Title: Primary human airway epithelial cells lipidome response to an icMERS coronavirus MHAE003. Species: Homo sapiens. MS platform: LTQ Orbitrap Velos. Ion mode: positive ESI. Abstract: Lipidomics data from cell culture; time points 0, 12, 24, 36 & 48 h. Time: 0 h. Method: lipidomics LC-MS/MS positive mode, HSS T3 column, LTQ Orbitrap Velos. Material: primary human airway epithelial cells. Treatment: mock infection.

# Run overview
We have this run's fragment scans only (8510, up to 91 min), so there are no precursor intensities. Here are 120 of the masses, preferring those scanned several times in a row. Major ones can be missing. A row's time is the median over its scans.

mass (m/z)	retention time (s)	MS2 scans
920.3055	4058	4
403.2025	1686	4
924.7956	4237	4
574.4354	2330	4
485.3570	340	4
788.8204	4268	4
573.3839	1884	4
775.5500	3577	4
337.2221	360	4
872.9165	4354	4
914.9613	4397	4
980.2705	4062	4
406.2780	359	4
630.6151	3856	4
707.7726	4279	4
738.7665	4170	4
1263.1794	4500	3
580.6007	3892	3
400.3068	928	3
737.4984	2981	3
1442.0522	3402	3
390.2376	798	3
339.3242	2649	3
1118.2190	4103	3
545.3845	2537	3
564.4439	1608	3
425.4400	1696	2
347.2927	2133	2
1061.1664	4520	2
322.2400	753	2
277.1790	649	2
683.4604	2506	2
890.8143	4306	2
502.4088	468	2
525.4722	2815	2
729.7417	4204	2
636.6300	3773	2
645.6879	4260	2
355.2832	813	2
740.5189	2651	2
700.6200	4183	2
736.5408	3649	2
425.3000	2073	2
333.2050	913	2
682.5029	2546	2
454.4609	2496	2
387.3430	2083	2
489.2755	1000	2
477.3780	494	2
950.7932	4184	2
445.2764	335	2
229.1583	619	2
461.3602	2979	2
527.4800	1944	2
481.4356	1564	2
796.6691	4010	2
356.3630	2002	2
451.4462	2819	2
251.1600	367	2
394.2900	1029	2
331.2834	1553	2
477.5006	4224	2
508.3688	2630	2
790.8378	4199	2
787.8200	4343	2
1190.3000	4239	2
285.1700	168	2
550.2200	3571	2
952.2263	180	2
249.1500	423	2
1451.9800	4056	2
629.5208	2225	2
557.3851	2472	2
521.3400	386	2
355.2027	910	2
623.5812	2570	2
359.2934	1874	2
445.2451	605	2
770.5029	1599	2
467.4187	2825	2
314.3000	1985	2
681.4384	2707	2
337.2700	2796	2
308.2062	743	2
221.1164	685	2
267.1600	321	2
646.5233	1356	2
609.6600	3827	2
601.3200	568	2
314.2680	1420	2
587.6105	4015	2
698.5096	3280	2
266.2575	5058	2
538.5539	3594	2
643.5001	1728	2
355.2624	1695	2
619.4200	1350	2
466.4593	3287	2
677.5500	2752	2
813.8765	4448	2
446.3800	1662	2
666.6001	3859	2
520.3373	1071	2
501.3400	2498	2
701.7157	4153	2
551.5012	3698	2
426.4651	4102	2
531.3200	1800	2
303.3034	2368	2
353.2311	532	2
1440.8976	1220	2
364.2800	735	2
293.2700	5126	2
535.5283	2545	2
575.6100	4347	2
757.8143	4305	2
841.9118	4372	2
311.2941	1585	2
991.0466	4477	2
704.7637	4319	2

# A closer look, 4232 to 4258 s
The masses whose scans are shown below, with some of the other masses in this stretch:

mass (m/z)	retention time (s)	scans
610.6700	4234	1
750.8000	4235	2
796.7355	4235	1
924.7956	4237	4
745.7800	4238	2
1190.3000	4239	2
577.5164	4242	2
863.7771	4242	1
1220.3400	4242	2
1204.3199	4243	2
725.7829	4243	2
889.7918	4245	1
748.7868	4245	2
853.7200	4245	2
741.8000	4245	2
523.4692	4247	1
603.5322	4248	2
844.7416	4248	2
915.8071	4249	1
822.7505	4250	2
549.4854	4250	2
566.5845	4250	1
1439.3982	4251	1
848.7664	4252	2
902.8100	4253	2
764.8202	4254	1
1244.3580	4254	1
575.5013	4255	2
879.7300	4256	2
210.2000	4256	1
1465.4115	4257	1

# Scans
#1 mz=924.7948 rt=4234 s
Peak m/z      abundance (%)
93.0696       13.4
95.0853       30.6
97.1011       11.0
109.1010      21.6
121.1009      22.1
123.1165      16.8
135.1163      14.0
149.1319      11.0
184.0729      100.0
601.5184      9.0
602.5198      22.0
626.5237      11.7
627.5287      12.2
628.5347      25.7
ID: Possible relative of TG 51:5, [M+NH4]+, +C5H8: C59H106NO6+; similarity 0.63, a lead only. Small ions: 149.1319 C11H17+, 135.1163 C10H15+, 123.1165 C9H15+, 121.1009 C9H13+, 109.1010 C8H13+, 97.1011 C7H13+, 95.0853 C7H11+, 93.0696 C7H9+.

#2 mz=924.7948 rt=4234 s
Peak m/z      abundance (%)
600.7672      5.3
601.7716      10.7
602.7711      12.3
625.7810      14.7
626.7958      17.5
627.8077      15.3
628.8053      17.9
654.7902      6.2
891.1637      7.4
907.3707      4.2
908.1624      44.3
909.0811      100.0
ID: Ion formula probably C59H106NO6+. Much of the strong signal is not assigned to this ion.

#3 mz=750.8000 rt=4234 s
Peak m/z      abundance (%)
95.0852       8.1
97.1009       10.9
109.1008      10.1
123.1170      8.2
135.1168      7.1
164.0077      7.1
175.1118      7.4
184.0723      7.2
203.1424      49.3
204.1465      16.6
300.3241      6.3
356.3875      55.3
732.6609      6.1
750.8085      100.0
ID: Formula candidates: C50H104NO2+, score 0.33. Small ions: 135.1168 C10H15+, 123.1170 C9H15+, 109.1008 C8H13+, 97.1009 C7H13+, 95.0852 C7H11+.

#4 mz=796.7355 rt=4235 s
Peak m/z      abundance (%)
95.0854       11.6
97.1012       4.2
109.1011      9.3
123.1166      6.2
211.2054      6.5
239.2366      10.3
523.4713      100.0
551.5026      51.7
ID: [M+NH4]+ of TG 46:0, C49H94O6 (rule-based lipid annotation). Sum composition; the individual chains are not resolved.
Peak formulas, by exact mass: m/z 95.0854 C7H11+; m/z 97.1012 C7H13+; m/z 109.1011 C8H13+; m/z 123.1166 C9H15+; m/z 211.2054 C14H27O+; m/z 239.2366 C16H31O+; m/z 523.4713 C33H63O4+; m/z 551.5026 C35H67O4+

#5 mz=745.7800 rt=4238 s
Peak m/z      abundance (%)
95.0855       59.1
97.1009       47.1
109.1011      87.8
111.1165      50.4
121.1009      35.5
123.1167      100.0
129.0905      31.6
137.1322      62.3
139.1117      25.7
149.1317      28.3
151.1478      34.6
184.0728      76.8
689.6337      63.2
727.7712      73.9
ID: Precursor loses H2O to 727.7712. Small ions: 151.1478 C11H19+, 149.1317 C11H17+, 137.1322 C10H17+, 123.1167 C9H15+, 121.1009 C9H13+, 111.1165 C8H15+, 109.1011 C8H13+, 97.1009 C7H13+, 95.0855 C7H11+.

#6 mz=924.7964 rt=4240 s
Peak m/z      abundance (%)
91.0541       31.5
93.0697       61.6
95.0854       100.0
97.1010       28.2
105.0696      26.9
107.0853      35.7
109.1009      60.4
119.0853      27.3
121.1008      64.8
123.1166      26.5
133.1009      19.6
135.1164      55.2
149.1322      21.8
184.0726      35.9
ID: Level 3: C59H102O6 | [M+NH4]+ | TG 56:6 or isomer. Sum composition; the individual chains are not resolved. Belongs to triacylglycerol.
Peak formulas, by exact mass: m/z 91.0541 C7H7+; m/z 93.0697 C7H9+; m/z 95.0854 C7H11+; m/z 97.1010 C7H13+; m/z 105.0696 C8H9+; m/z 107.0853 C8H11+; m/z 109.1009 C8H13+; m/z 119.0853 C9H11+; m/z 121.1008 C9H13+; m/z 123.1166 C9H15+; m/z 133.1009 C10H13+; m/z 135.1164 C10H15+; m/z 149.1322 C11H17+

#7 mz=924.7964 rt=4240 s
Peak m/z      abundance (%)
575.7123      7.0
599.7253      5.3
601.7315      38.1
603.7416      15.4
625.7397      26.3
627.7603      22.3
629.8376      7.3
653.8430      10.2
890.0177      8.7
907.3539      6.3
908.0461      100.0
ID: Ion formula probably C59H106NO6+. This scan alone may not settle the call. Much of the strong signal is not assigned to this ion.

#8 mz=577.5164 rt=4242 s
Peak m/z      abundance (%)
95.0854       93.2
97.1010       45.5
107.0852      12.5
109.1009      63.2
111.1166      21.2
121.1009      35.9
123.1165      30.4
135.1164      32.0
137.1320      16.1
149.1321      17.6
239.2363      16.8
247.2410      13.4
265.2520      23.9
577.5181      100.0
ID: The ion is C37H69O4+. Confidence 1.00. Class: Glycerolipids.
Peak formulas, by exact mass: m/z 95.0854 C7H11+; m/z 97.1010 C7H13+; m/z 107.0852 C8H11+; m/z 109.1009 C8H13+; m/z 111.1166 C8H15+; m/z 121.1009 C9H13+; m/z 123.1165 C9H15+; m/z 135.1164 C10H15+; m/z 137.1320 C10H17+; m/z 149.1321 C11H17+; m/z 239.2363 C16H31O+; m/z 247.2410 C18H31+; m/z 265.2520 C18H33O+; m/z 577.5181 C37H69O4+ (precursor)

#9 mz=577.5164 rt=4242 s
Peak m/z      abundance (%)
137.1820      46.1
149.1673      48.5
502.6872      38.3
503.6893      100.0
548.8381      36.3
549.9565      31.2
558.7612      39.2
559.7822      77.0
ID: Ion formula probably C37H69O4+. This scan alone may not settle the call.

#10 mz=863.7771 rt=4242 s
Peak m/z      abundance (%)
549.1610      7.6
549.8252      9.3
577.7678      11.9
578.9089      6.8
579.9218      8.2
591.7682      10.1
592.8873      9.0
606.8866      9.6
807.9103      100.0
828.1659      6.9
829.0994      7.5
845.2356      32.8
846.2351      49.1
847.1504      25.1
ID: Ion formula probably C53H103N2O6+. Another ion of the same compound would help confirm this.

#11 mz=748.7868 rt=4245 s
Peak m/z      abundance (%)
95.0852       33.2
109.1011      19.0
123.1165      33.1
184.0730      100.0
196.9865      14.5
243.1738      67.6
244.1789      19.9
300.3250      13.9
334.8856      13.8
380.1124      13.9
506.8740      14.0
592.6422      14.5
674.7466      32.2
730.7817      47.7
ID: Small ions: 123.1165 C9H15+, 109.1011 C8H13+, 95.0852 C7H11+.

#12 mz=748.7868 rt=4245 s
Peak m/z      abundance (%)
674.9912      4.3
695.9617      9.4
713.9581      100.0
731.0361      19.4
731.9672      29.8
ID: Ion formula probably C50H102NO2+. This scan alone may not settle the call. Much of the strong signal is not assigned to this ion.

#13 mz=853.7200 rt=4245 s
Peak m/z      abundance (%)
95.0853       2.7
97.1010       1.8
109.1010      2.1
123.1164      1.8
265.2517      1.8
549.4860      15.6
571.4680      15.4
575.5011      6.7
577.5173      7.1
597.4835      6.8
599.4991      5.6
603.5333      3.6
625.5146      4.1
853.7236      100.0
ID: Ion formula probably C53H98NaO6+.
Peak formulas, by exact mass: m/z 95.0853 C7H11+; m/z 97.1010 C7H13+; m/z 109.1010 C8H13+; m/z 123.1164 C9H15+; m/z 265.2517 C18H33O+; m/z 597.4835 C37H66NaO4+; m/z 625.5146 C39H70NaO4+; m/z 853.7236 C53H98NaO6+ (precursor)

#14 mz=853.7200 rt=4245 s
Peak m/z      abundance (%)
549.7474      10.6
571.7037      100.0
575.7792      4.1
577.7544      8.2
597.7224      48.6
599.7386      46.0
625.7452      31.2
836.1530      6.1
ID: The ion is C53H98NaO6+. This scan alone may not settle the call.

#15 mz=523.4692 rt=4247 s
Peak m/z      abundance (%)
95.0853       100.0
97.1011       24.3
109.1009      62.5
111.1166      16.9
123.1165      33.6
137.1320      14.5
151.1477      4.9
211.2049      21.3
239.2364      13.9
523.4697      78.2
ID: Ion formula probably C33H63O4+.
Peak formulas, by exact mass: m/z 95.0853 C7H11+; m/z 97.1011 C7H13+; m/z 109.1009 C8H13+; m/z 111.1166 C8H15+; m/z 123.1165 C9H15+; m/z 137.1320 C10H17+; m/z 151.1477 C11H19+; m/z 211.2049 C14H27O+; m/z 239.2364 C16H31O+; m/z 523.4697 C33H63O4+ (precursor)

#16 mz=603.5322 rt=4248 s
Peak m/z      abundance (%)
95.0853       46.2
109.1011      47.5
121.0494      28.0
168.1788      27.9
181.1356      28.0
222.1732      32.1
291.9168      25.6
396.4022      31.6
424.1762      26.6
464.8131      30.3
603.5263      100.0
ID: Ion formula probably C39H71O4+.

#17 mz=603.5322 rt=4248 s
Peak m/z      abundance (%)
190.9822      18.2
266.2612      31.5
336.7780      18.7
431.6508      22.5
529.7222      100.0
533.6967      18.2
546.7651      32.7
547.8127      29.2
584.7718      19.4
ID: Ion formula probably C39H71O4+.

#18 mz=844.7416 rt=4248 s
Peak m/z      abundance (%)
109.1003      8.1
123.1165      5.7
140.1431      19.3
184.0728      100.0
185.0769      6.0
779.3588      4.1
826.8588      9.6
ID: Small ions: 140.1431 C9H18N+, 123.1165 C9H15+, 109.1003 C8H13+.

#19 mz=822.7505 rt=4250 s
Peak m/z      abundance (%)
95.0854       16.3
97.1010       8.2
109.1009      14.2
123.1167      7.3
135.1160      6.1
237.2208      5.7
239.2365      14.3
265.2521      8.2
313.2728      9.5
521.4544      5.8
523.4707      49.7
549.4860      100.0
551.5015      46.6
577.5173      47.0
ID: Level 3: TG 48:1 | C51H96O6 | [M+NH4]+.
Peak formulas, by exact mass: m/z 95.0854 C7H11+; m/z 97.1010 C7H13+; m/z 109.1009 C8H13+; m/z 123.1167 C9H15+; m/z 135.1160 C10H15+; m/z 237.2208 C16H29O+; m/z 239.2365 C16H31O+; m/z 265.2521 C18H33O+; m/z 313.2728 C19H37O3+; m/z 521.4544 C33H61O4+; m/z 523.4707 C33H63O4+; m/z 549.4860 C35H65O4+; m/z 551.5015 C35H67O4+; m/z 577.5173 C37H69O4+

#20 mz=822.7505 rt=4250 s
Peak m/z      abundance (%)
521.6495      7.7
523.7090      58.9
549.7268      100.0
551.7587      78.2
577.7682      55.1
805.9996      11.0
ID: The ion is C51H100NO6+. This scan alone may not settle the call.

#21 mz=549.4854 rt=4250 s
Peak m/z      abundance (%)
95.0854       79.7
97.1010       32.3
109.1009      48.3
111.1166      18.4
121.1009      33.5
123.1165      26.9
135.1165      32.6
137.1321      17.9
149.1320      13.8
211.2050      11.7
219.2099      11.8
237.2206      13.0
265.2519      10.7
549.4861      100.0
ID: Likely formula C35H66O5 ([M+H-H2O]+, ion C35H65O4+). Confidence 0.92. Class: Glycerolipids.
Peak formulas, by exact mass: m/z 95.0854 C7H11+; m/z 97.1010 C7H13+; m/z 109.1009 C8H13+; m/z 111.1166 C8H15+; m/z 121.1009 C9H13+; m/z 123.1165 C9H15+; m/z 135.1165 C10H15+; m/z 137.1321 C10H17+; m/z 149.1320 C11H17+; m/z 211.2050 C14H27O+; m/z 219.2099 C16H27+; m/z 237.2206 C16H29O+; m/z 265.2519 C18H33O+; m/z 549.4861 C35H65O4+ (precursor)

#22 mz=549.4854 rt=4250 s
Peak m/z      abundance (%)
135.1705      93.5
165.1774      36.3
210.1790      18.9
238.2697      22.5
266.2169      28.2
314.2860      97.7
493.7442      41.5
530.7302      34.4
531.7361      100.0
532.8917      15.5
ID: The ion is C35H65O4+. This scan alone may not settle the call.

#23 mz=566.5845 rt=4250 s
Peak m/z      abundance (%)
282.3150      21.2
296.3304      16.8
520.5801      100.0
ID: Likely formula C37H75NO2 ([M+H]+, ion C37H76NO2+). Confidence 0.96. Class: Carboxylic acids and derivatives.
Candidates for C37H75NO2 [M+H]+, with the chance of each: CCCCCCCCCCCCCCCCCCNC(CCCCCCCCCCCCCCCCC)C(=O)O (in silico) 0.09; CCCCCCCCCCCCCCCCCCC(NCCCCCCCCCCCCCCCCC)C(=O)O (in silico) 0.06; CCCCCCCCCCCCCCCCCCCC(NCCCCCCCCCCCCCCCC)C(=O)O (in silico) 0.03; not listed 0.82
Peak formulas, by exact mass: m/z 282.3150 C19H40N+; m/z 296.3304 C20H42N+; m/z 520.5801 C36H74N+ loss of CH2O2

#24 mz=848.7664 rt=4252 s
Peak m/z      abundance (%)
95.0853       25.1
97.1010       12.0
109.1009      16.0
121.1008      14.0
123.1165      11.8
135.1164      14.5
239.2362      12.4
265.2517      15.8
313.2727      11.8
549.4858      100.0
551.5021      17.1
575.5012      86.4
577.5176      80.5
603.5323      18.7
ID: [M+NH4]+ of TG 50:2, C53H98O6 (rule-based lipid annotation).
Peak formulas, by exact mass: m/z 95.0853 C7H11+; m/z 97.1010 C7H13+; m/z 109.1009 C8H13+; m/z 121.1008 C9H13+; m/z 123.1165 C9H15+; m/z 135.1164 C10H15+; m/z 239.2362 C16H31O+; m/z 265.2517 C18H33O+; m/z 313.2727 C19H37O3+; m/z 549.4858 C35H65O4+; m/z 551.5021 C35H67O4+; m/z 575.5012 C37H67O4+; m/z 577.5176 C37H69O4+; m/z 603.5323 C39H71O4+

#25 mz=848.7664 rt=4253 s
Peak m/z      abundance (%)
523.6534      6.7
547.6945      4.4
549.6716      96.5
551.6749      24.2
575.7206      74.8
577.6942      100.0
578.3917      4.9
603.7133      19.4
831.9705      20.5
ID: Ion formula probably C53H102NO6+.

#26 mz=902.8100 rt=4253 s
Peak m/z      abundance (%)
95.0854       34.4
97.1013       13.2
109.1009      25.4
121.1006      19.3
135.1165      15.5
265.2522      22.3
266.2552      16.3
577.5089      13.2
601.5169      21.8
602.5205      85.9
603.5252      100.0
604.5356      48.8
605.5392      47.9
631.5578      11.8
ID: Ion formula probably C57H108NO6+. This scan alone may not settle the call.

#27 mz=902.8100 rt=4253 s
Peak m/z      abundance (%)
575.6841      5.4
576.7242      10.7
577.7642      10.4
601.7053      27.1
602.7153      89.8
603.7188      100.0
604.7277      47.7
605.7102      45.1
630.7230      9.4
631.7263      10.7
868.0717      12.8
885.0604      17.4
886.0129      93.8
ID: Ion formula probably C57H108NO6+.

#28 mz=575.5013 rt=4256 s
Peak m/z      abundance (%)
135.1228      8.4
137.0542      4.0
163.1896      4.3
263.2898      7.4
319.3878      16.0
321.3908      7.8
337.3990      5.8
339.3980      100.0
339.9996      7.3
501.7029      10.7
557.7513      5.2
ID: Ion formula probably C37H67O4+. Confidence 0.59.
Peak formulas, by exact mass: m/z 339.3980 C24H51+

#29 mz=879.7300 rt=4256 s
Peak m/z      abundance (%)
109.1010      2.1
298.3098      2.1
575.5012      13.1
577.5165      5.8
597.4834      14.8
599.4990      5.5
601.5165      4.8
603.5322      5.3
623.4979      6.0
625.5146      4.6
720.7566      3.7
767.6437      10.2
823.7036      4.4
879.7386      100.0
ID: Small ions: 109.1010 C8H13+.

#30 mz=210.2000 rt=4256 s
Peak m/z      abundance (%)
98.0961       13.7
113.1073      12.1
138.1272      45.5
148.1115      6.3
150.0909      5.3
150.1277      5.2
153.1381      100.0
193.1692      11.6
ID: No annotation.

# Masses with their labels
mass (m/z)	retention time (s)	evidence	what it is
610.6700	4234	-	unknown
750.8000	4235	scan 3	unknown
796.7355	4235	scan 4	TG 46:0, C49H94O6 [M+NH4]+
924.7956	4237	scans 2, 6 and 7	tentatively TG 56:6 or an isomer, C59H102O6 [M+NH4]+
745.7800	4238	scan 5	unknown
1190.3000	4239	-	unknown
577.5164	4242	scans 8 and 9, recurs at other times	C37H69O4+ (perhaps background, or a peak's tail)
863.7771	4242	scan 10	tentatively C53H103N2O6+
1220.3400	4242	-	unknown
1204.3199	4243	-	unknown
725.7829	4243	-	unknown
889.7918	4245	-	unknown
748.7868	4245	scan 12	tentatively C50H102NO2+ (the spectrum may be mixed)
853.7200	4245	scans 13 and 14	tentatively C53H98NaO6+
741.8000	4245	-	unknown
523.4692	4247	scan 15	tentatively C33H63O4+
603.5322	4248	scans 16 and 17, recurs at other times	tentatively C39H71O4+ (perhaps background, or a peak's tail)
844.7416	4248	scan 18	unknown
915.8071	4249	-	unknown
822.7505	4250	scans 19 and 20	TG 48:1, C51H96O6 [M+NH4]+
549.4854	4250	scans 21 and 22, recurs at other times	probably C35H66O5 [M+H-H2O]+ (perhaps background, or a peak's tail)
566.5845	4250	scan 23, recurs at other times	probably C37H75NO2 [M+H]+ (perhaps background, or a peak's tail)
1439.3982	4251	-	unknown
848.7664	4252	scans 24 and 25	TG 50:2, C53H98O6 [M+NH4]+
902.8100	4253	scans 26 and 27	tentatively C57H108NO6+
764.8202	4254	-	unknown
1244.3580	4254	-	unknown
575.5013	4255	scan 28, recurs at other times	tentatively C37H67O4+ (perhaps background, or a peak's tail)
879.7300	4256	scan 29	unknown
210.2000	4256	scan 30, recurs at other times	unknown (perhaps background, or a peak's tail)
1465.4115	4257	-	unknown